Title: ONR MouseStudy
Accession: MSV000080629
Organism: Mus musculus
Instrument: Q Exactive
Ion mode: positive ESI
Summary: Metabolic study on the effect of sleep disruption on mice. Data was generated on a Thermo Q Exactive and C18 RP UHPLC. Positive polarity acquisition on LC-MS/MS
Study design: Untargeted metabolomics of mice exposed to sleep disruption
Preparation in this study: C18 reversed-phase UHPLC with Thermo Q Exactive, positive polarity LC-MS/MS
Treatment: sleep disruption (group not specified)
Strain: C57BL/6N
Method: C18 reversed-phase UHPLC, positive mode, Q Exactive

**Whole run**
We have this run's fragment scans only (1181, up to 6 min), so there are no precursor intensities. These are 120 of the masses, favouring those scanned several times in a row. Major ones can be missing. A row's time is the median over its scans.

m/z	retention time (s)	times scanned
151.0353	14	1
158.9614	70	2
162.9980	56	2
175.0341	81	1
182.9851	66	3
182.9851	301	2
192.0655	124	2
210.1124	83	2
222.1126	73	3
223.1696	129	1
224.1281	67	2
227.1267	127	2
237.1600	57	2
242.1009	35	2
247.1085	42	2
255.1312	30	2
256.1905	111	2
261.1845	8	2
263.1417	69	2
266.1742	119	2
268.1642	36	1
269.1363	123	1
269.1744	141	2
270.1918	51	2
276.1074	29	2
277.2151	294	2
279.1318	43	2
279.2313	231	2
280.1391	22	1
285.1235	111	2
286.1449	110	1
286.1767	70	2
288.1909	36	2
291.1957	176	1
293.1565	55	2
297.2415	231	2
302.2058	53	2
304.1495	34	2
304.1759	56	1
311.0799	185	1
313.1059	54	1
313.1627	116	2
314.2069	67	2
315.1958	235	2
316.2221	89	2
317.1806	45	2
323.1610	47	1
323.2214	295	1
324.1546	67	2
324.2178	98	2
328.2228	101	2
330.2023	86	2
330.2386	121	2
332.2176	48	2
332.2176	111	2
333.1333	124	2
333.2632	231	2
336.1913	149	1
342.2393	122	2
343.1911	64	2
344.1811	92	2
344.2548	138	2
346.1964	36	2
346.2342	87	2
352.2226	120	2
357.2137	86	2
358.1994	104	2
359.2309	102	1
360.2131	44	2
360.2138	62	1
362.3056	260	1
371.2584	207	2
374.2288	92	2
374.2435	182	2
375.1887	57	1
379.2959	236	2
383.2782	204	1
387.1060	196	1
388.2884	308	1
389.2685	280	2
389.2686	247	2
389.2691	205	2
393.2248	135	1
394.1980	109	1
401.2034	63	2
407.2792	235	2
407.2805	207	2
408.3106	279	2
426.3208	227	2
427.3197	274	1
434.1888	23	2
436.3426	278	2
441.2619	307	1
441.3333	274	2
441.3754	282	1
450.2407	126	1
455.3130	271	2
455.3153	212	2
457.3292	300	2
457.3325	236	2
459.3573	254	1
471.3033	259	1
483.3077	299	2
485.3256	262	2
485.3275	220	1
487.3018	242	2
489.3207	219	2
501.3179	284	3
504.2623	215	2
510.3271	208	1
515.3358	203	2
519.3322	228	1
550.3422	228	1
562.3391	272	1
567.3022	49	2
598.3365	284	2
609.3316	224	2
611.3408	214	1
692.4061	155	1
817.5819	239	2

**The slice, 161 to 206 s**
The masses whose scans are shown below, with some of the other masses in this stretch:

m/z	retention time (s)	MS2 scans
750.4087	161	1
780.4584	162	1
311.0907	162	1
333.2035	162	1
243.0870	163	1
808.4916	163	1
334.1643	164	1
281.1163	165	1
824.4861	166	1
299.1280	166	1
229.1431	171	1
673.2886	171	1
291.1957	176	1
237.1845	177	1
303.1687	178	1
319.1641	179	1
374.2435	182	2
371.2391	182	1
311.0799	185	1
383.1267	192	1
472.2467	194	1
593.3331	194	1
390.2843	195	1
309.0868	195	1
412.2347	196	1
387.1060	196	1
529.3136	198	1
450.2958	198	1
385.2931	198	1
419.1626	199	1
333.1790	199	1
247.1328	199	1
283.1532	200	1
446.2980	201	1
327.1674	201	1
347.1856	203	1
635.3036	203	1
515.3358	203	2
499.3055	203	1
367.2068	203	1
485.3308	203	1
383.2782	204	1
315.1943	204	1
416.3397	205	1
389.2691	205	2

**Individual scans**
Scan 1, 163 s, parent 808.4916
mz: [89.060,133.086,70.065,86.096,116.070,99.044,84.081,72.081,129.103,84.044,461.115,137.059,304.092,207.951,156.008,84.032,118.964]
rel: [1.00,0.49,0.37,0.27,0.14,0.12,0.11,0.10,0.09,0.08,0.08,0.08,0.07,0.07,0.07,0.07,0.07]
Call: By mass alone: 129.103 C6H13N2O+, 116.070 C5H10NO2+, 89.060 C4H9O2+, 86.096 C5H12N+, 84.081 C5H10N+, 84.044 C4H6NO+, 72.081 C4H10N+, 70.065 C4H8N+. Commonly read as 89.060 (polyethylene glycol unit), 86.096 (leucine or isoleucine immonium), 70.065 (proline immonium), though other structures fit.

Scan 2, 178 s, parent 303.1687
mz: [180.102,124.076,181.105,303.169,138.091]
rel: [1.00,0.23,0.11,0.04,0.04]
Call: Tentative composition C17H23N2O3+.
Peaks:
m/z 303.169 C17H23N2O3+ precursor
m/z 180.102 C10H14NO2+ loss of C7H9NO
m/z 124.076 C7H10NO+ loss of C10H13NO2

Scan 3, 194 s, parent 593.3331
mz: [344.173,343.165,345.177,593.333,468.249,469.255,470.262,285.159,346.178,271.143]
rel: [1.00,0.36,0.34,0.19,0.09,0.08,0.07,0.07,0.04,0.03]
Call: Likely formula C33H44N4O6 ([M+H]+, ion C33H45N4O6+). Likely class: Tetrapyrroles and derivatives.
Peaks:
m/z 593.333 C33H45N4O6+ precursor
m/z 470.262 C26H36N3O5+ loss of C7H9NO
m/z 468.249 C26H34N3O5+ loss of C7H11NO
m/z 344.173 C19H24N2O4+•
m/z 343.165 C19H23N2O4+
m/z 285.159 C17H21N2O2+
Possible structures for C33H44N4O6 [M+H]+ (probability):
CCC1=C(C)C(Cc2[nH]c(C=C3N=C(CC4NC(=O)C(C)C4CC)C(C)=C3CCC(=O)O)c(CCC(=O)O)c2C)NC1=O (in silico), p=0.16
not listed, p=0.84

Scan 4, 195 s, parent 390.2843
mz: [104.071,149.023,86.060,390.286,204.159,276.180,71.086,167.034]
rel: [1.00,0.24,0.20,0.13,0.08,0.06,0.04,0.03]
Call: Formula candidates: C20H40NO6+, score 0.74. Assuming C20H40NO6+: peaks explained: 276.180 C13H26NO5+, 204.159 C10H22NO3+, 149.023 C8H5O3+, 71.086 C5H11+.

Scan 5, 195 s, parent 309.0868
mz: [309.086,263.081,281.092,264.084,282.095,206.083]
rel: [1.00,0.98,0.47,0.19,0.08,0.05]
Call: [M+H]+ of C17H12N2O4, probably Flazin, O=C(O)c1cc2c([nH]c3ccccc32)c(-c2ccc(CO)o2)n1. Likely class: Harmala alkaloids.
Peaks:
m/z 309.086 C17H13N2O4+ precursor
m/z 281.092 C16H13N2O3+ loss of CO
m/z 263.081 C16H11N2O2+ loss of CH2O2
Possible structures for C17H12N2O4 [M+H]+ (probability):
Flazin, O=C(O)c1cc2c([nH]c3ccccc32)c(-c2ccc(CO)o2)n1, p=0.80
not listed, p=0.20

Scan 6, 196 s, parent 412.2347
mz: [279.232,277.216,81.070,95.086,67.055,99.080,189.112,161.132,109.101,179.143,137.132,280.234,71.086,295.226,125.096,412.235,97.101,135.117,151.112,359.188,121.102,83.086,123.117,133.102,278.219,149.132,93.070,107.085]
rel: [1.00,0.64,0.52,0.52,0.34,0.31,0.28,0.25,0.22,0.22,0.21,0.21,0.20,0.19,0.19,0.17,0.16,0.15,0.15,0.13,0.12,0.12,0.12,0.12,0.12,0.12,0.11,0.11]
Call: Likely formula C18H34O7S ([M+NH4]+, ion C18H38NO7S+).
Peaks:
m/z 412.235 C18H38NO7S+ precursor
m/z 359.188 C18H31O5S+ loss of 2 H2O + NH3
m/z 189.112 C9H17O4+
m/z 179.143 C12H19O+
m/z 161.132 C12H17+
m/z 151.112 C10H15O+
m/z 149.132 C11H17+
m/z 137.132 C10H17+
m/z 135.117 C10H15+
m/z 133.102 C10H13+
m/z 125.096 C8H13O+
m/z 123.117 C9H15+
m/z 121.102 C9H13+
m/z 109.101 C8H13+
m/z 107.085 C8H11+
m/z 99.080 C6H11O+
m/z 97.101 C7H13+
m/z 95.086 C7H11+
m/z 93.070 C7H9+
m/z 83.086 C6H11+
m/z 81.070 C6H9+
m/z 71.086 C5H11+
m/z 67.055 C5H7+

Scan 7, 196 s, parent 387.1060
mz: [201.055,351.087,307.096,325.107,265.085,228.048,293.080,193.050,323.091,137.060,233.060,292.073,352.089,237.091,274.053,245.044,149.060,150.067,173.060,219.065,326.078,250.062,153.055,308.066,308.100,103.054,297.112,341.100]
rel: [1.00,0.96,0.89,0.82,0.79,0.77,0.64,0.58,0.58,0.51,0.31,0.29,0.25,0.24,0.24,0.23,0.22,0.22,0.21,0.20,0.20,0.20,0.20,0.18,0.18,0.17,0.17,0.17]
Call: Tentatively DCA-CC, COc1cc(C2Oc3c(OC)cc(C=CC(=O)O)cc3C2C(=O)O)ccc1O or a related isomer (C20H18O8, [M+H]+).
Peaks:
m/z 351.087 C20H15O6+ loss of 2 H2O
m/z 341.100 C19H17O6+ loss of CH2O2
m/z 326.078 C18H14O6+•
m/z 325.107 C19H17O5+ loss of CH2O3
m/z 323.091 C19H15O5+ loss of CH2O2 + H2O
m/z 308.066 C18H12O5+•
m/z 307.096 C19H15O4+ loss of CH4O4
m/z 297.112 C18H17O4+ loss of C2H2O4
m/z 293.080 C18H13O4+ loss of C2H6O4
m/z 292.073 C18H12O4+•
m/z 265.085 C17H13O3+ loss of C3H6O5
m/z 250.062 C16H10O3+•
m/z 245.044 C13H9O5+ loss of C7H10O3
m/z 237.091 C16H13O2+ loss of C4H6O6
m/z 233.060 C16H9O2+ loss of C4H10O6
m/z 219.065 C12H11O4+ loss of C8H8O4
m/z 201.055 C12H9O3+ loss of C8H10O5
m/z 193.050 C10H9O4+ loss of C10H10O4
m/z 173.060 C11H9O2+
m/z 153.055 C8H9O3+
m/z 150.067 C9H10O2+•
m/z 149.060 C9H9O2+
m/z 137.060 C8H9O2+
m/z 103.054 C8H7+
Possible structures for C20H18O8 [M+H]+ (probability):
DCA-CC, COc1cc(C2Oc3c(OC)cc(C=CC(=O)O)cc3C2C(=O)O)ccc1O, p=0.15
COc1cc(C=C(C(=O)O)C(=Cc2ccc(O)c(OC)c2)C(=O)O)ccc1O, p=0.12
not listed, p=0.73

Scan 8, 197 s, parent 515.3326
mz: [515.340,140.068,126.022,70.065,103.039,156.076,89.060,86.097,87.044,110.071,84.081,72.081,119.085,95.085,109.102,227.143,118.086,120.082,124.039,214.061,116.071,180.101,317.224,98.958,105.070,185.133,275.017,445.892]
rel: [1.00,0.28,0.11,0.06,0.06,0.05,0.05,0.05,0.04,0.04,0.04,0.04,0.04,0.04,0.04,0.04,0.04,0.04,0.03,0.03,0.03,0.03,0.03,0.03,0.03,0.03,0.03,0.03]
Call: By mass alone: 156.076 C6H10N3O2+, 120.082 C8H10N+, 119.085 C9H11+, 118.086 C5H12NO2+, 116.071 C5H10NO2+, 109.102 C8H13+, 105.070 C8H9+, 103.039 C4H7O3+, 95.085 C7H11+, 89.060 C4H9O2+, 87.044 C4H7O2+, 86.097 C5H12N+, 84.081 C5H10N+, 72.081 C4H10N+, 70.065 C4H8N+. Commonly read as 89.060 (polyethylene glycol unit), 86.097 (leucine or isoleucine immonium), 70.065 (proline immonium), though other structures fit.

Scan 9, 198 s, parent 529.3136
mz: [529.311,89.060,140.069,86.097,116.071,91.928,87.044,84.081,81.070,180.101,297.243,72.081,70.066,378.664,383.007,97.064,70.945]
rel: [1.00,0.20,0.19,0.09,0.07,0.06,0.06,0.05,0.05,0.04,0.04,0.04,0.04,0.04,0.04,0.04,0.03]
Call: By mass alone: 116.071 C5H10NO2+, 89.060 C4H9O2+, 87.044 C4H7O2+, 86.097 C5H12N+, 84.081 C5H10N+, 81.070 C6H9+, 72.081 C4H10N+, 70.066 C4H8N+. Commonly read as 89.060 (polyethylene glycol unit), 86.097 (leucine or isoleucine immonium), 84.081 (lysine or pipecolate immonium), though other structures fit.

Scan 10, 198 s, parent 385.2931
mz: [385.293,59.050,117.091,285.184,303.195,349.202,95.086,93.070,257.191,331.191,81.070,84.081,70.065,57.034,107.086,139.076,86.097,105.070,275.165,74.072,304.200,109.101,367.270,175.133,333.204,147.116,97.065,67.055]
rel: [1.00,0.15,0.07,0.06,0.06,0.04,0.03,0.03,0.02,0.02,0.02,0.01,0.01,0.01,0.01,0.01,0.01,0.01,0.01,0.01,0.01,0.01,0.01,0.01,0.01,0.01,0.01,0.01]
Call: Likely formula C20H42O5 ([M+Na]+, ion C20H42NaO5+). Another ion of the same compound would help confirm this.
Peaks:
m/z 385.293 C20H42NaO5+ precursor
m/z 175.133 C9H19O3+
m/z 147.116 C11H15+
m/z 139.076 C8H11O2+
m/z 117.091 C6H13O2+
m/z 109.101 C8H13+
m/z 107.086 C8H11+
m/z 105.070 C8H9+
m/z 97.065 C6H9O+
m/z 95.086 C7H11+
m/z 93.070 C7H9+
m/z 81.070 C6H9+
m/z 67.055 C5H7+
m/z 59.050 C3H7O+
m/z 57.034 C3H5O+

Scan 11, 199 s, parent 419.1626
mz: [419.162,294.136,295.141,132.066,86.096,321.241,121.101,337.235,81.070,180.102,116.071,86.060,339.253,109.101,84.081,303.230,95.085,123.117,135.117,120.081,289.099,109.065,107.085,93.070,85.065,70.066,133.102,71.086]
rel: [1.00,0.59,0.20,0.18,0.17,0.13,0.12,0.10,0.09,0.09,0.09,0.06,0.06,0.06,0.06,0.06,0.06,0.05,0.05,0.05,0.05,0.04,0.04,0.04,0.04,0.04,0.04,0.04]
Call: Tentative composition C19H28N2NaO5S+. Another ion of the same compound would help confirm this.
Peaks:
m/z 419.162 C19H28N2NaO5S+ precursor
m/z 294.136 C12H24NO5S+ loss of C7H4NNa
m/z 289.099 C13H18N2NaO2S+ loss of C6H10O3
m/z 180.102 C10H14NO2+
m/z 135.117 C10H15+
m/z 133.102 C10H13+
m/z 132.066 C5H10NO3+
m/z 123.117 C9H15+
m/z 121.101 C9H13+
m/z 120.081 C8H10N+
m/z 116.071 C5H10NO2+
m/z 109.101 C8H13+
m/z 109.065 C7H9O+
m/z 107.085 C8H11+
m/z 95.085 C7H11+
m/z 93.070 C7H9+
m/z 86.096 C5H12N+
m/z 86.060 C4H8NO+
m/z 85.065 C5H9O+
m/z 84.081 C5H10N+
m/z 81.070 C6H9+
m/z 71.086 C5H11+
m/z 70.066 C4H8N+

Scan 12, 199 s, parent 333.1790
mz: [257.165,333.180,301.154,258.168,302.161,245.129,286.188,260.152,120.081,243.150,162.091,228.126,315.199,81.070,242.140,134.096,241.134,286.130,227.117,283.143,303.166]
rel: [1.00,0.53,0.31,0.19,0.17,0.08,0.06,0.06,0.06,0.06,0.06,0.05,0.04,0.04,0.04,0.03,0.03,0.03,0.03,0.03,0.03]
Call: Likely formula C18H24N2O4 ([M+H]+, ion C18H25N2O4+). This scan alone may not settle the call.
Peaks:
m/z 333.180 C18H25N2O4+ precursor
m/z 302.161 C17H22N2O3+•
m/z 301.154 C17H21N2O3+ loss of CH4O
m/z 257.165 C16H21N2O+ loss of C2H4O3
m/z 245.129 C14H17N2O2+ loss of C4H8O2
m/z 243.150 C15H19N2O+ loss of C3H6O3
m/z 162.091 C10H12NO+ loss of C8H13NO3
m/z 120.081 C8H10N+

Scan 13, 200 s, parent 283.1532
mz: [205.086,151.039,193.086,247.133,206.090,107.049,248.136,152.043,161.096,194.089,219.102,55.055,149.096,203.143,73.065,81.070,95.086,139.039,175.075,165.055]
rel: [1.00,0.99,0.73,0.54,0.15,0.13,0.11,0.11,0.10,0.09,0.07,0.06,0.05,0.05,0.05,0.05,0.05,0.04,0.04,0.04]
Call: Likely formula C15H22O5 ([M+H]+, ion C15H23O5+).
Peaks:
m/z 247.133 C15H19O3+ loss of 2 H2O
m/z 219.102 C13H15O3+
m/z 205.086 C12H13O3+
m/z 203.143 C14H19O+ loss of CH4O4
m/z 193.086 C11H13O3+ loss of C4H10O2
m/z 165.055 C9H9O3+ loss of C6H14O2
m/z 161.096 C11H13O+ loss of C4H10O4
m/z 151.039 C8H7O3+ loss of C7H16O2
m/z 149.096 C10H13O+ loss of C5H10O4
m/z 139.039 C7H7O3+ loss of C8H16O2
m/z 107.049 C7H7O+ loss of C8H16O4
m/z 95.086 C7H11+ loss of C8H12O5
m/z 81.070 C6H9+
m/z 73.065 C4H9O+
m/z 55.055 C4H7+

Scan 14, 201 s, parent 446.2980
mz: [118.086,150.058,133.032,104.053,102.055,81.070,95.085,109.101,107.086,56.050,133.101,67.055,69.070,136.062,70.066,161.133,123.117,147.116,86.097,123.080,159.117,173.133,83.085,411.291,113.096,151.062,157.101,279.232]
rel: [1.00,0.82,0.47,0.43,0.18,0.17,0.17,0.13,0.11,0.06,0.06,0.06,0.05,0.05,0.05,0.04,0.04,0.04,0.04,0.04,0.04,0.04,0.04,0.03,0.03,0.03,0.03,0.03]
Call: By mass alone: 133.101 C10H13+, 118.086 C5H12NO2+, 109.101 C8H13+, 107.086 C8H11+, 102.055 C4H8NO2+, 95.085 C7H11+, 81.070 C6H9+, 69.070 C5H9+, 67.055 C5H7+, 56.050 C3H6N+.

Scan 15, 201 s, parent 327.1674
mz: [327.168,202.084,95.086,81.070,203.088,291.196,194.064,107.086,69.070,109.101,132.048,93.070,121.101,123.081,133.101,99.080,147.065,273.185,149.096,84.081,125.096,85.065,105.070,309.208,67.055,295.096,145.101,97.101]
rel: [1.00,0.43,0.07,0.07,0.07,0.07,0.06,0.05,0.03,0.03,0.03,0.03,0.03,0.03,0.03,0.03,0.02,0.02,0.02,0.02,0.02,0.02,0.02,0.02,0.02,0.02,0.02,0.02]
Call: By mass alone: 149.096 C10H13O+, 133.101 C10H13+, 123.081 C8H11O+, 121.101 C9H13+, 109.101 C8H13+, 107.086 C8H11+, 95.086 C7H11+, 93.070 C7H9+, 81.070 C6H9+, 69.070 C5H9+.

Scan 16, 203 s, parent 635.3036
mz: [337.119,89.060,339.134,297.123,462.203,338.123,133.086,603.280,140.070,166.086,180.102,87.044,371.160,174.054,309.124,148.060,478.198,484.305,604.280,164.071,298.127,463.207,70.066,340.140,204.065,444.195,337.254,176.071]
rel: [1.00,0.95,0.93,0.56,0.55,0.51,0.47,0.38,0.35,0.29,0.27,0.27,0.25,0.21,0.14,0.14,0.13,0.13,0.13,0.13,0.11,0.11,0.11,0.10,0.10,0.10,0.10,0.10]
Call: Likely formula C34H42N4O8 ([M+H]+, ion C34H43N4O8+). Likely class: Tetrapyrroles and derivatives.
Peaks:
m/z 603.280 C33H39N4O7+ loss of CH4O
m/z 478.198 C26H28N3O6+ loss of C8H15NO2
m/z 462.203 C26H28N3O5+ loss of C8H15NO3
m/z 444.195 C31H26NO2+
m/z 371.160 C20H23N2O5+
m/z 339.134 C19H19N2O4+
m/z 338.123 C16H20NO7+
m/z 337.254 C24H33O+
m/z 337.119 C19H17N2O4+
m/z 309.124 C18H17N2O3+
m/z 297.123 C17H17N2O3+
m/z 204.065 C11H10NO3+
m/z 180.102 C10H14NO2+
m/z 176.071 C10H10NO2+
m/z 174.054 C10H8NO2+
m/z 166.086 C9H12NO2+
m/z 164.071 C9H10NO2+
m/z 148.060 C5H10NO4+
m/z 140.070 C7H10NO2+
m/z 87.044 C4H7O2+
m/z 70.066 C4H8N+
Possible structures for C34H42N4O8 [M+H]+ (probability):
CCC1=C(C)C(Cc2[nH]c(C3c4[nH]c(CC5NC(=O)C(C)=C5CCO)c(C)c4C(=O)C3C(=O)OC)c(CCC(=O)O)c2C)NC1=O (in silico), p=0.12
not listed, p=0.88

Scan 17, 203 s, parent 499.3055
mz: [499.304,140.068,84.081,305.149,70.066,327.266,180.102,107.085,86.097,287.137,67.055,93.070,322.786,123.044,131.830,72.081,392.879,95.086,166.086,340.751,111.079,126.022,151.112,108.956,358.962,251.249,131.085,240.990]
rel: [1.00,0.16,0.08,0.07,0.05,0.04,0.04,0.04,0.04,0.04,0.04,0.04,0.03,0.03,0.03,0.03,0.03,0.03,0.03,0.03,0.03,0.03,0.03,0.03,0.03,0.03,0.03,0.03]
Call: By mass alone: 131.085 C10H11+, 107.085 C8H11+, 95.086 C7H11+, 93.070 C7H9+, 86.097 C5H12N+, 84.081 C5H10N+, 72.081 C4H10N+, 70.066 C4H8N+, 67.055 C5H7+. Commonly read as 86.097 (leucine or isoleucine immonium), 84.081 (lysine or pipecolate immonium), 70.066 (proline immonium), though other structures fit.

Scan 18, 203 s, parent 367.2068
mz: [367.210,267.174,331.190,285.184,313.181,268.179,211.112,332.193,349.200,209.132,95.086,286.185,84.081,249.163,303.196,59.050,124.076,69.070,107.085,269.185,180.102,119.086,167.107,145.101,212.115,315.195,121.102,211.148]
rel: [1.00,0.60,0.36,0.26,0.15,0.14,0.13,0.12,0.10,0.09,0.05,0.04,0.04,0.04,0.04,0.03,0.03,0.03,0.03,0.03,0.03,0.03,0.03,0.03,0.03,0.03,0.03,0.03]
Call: Tentative composition C18H32NaO6+. This scan alone may not settle the call.

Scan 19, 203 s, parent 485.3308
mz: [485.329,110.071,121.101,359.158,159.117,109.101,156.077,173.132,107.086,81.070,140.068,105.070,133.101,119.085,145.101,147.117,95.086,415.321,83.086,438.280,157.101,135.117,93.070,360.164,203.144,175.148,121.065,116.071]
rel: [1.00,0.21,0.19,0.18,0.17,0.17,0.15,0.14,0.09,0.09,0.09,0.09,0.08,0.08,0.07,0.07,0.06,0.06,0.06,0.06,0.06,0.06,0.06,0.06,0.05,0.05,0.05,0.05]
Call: By mass alone: 173.132 C13H17+, 159.117 C12H15+, 157.101 C12H13+, 147.117 C11H15+, 145.101 C11H13+, 135.117 C10H15+, 133.101 C10H13+, 121.101 C9H13+, 119.085 C9H11+, 116.071 C5H10NO2+, 109.101 C8H13+, 107.086 C8H11+, 105.070 C8H9+, 95.086 C7H11+, 93.070 C7H9+, 83.086 C6H11+, 81.070 C6H9+.

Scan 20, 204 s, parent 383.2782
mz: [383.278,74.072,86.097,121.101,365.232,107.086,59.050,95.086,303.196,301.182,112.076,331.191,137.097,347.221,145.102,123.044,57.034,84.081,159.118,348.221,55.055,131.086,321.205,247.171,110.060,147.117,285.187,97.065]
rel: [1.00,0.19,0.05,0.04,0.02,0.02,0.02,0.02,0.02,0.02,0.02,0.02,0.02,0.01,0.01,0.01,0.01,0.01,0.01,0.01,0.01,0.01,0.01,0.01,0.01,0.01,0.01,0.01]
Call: By mass alone: 147.117 C11H15+, 145.102 C11H13+, 137.097 C9H13O+, 131.086 C10H11+, 121.101 C9H13+, 112.076 C6H10NO+, 110.060 C6H8NO+, 107.086 C8H11+, 95.086 C7H11+, 86.097 C5H12N+, 84.081 C5H10N+, 74.072 C2H8N3+, 59.050 C3H7O+, 57.034 C3H5O+, 55.055 C4H7+. Commonly read as 86.097 (leucine or isoleucine immonium), though other structures fit.

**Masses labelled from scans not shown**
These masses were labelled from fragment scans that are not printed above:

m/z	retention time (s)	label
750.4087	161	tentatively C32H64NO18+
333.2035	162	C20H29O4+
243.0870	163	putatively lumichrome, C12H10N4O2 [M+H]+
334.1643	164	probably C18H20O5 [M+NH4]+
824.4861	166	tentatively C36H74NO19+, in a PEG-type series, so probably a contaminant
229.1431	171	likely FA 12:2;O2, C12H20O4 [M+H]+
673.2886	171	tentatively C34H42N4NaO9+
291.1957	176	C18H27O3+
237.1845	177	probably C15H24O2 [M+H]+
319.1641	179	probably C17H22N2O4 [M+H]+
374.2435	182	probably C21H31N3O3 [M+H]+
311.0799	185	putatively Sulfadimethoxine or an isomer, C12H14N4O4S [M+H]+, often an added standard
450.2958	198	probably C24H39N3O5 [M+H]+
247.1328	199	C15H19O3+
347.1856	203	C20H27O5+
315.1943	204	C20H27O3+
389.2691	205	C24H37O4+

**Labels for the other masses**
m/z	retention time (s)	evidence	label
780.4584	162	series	probably a PEG-type polymer or detergent, in a series 44.026 Da apart in neutral mass
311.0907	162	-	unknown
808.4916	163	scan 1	unknown
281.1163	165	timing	probably [M+H-2H2O]+ of the molecule that gives 334.1643 (C18H20O5)
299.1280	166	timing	probably [M+H-H2O]+ of the molecule that gives 334.1643 (C18H20O5)
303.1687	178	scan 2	tentatively C17H23N2O3+
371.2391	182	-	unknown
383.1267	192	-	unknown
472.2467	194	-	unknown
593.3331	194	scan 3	probably C33H44N4O6 [M+H]+
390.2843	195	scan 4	unknown
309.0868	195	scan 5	likely Flazin, C17H12N2O4 [M+H]+
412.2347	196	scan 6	probably C18H34O7S [M+NH4]+
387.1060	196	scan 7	tentatively DCA-CC or an isomer, C20H18O8 [M+H]+
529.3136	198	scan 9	unknown
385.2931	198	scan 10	probably C20H42O5 [M+Na]+
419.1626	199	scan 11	tentatively C19H28N2NaO5S+
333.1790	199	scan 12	probably C18H24N2O4 [M+H]+
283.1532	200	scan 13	probably C15H22O5 [M+H]+
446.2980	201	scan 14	unknown
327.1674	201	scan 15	unknown
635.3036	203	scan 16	probably C34H42N4O8 [M+H]+
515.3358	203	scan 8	unknown
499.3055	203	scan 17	unknown
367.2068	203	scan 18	tentatively C18H32NaO6+
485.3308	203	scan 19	unknown
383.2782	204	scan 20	unknown
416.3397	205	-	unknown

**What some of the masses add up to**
- At 164 s, 3 masses probably come from one molecule, C18H20O5: 334.1643 [M+NH4]+, 299.1280 [M+H-H2O]+ and 281.1163 [M+H-2H2O]+.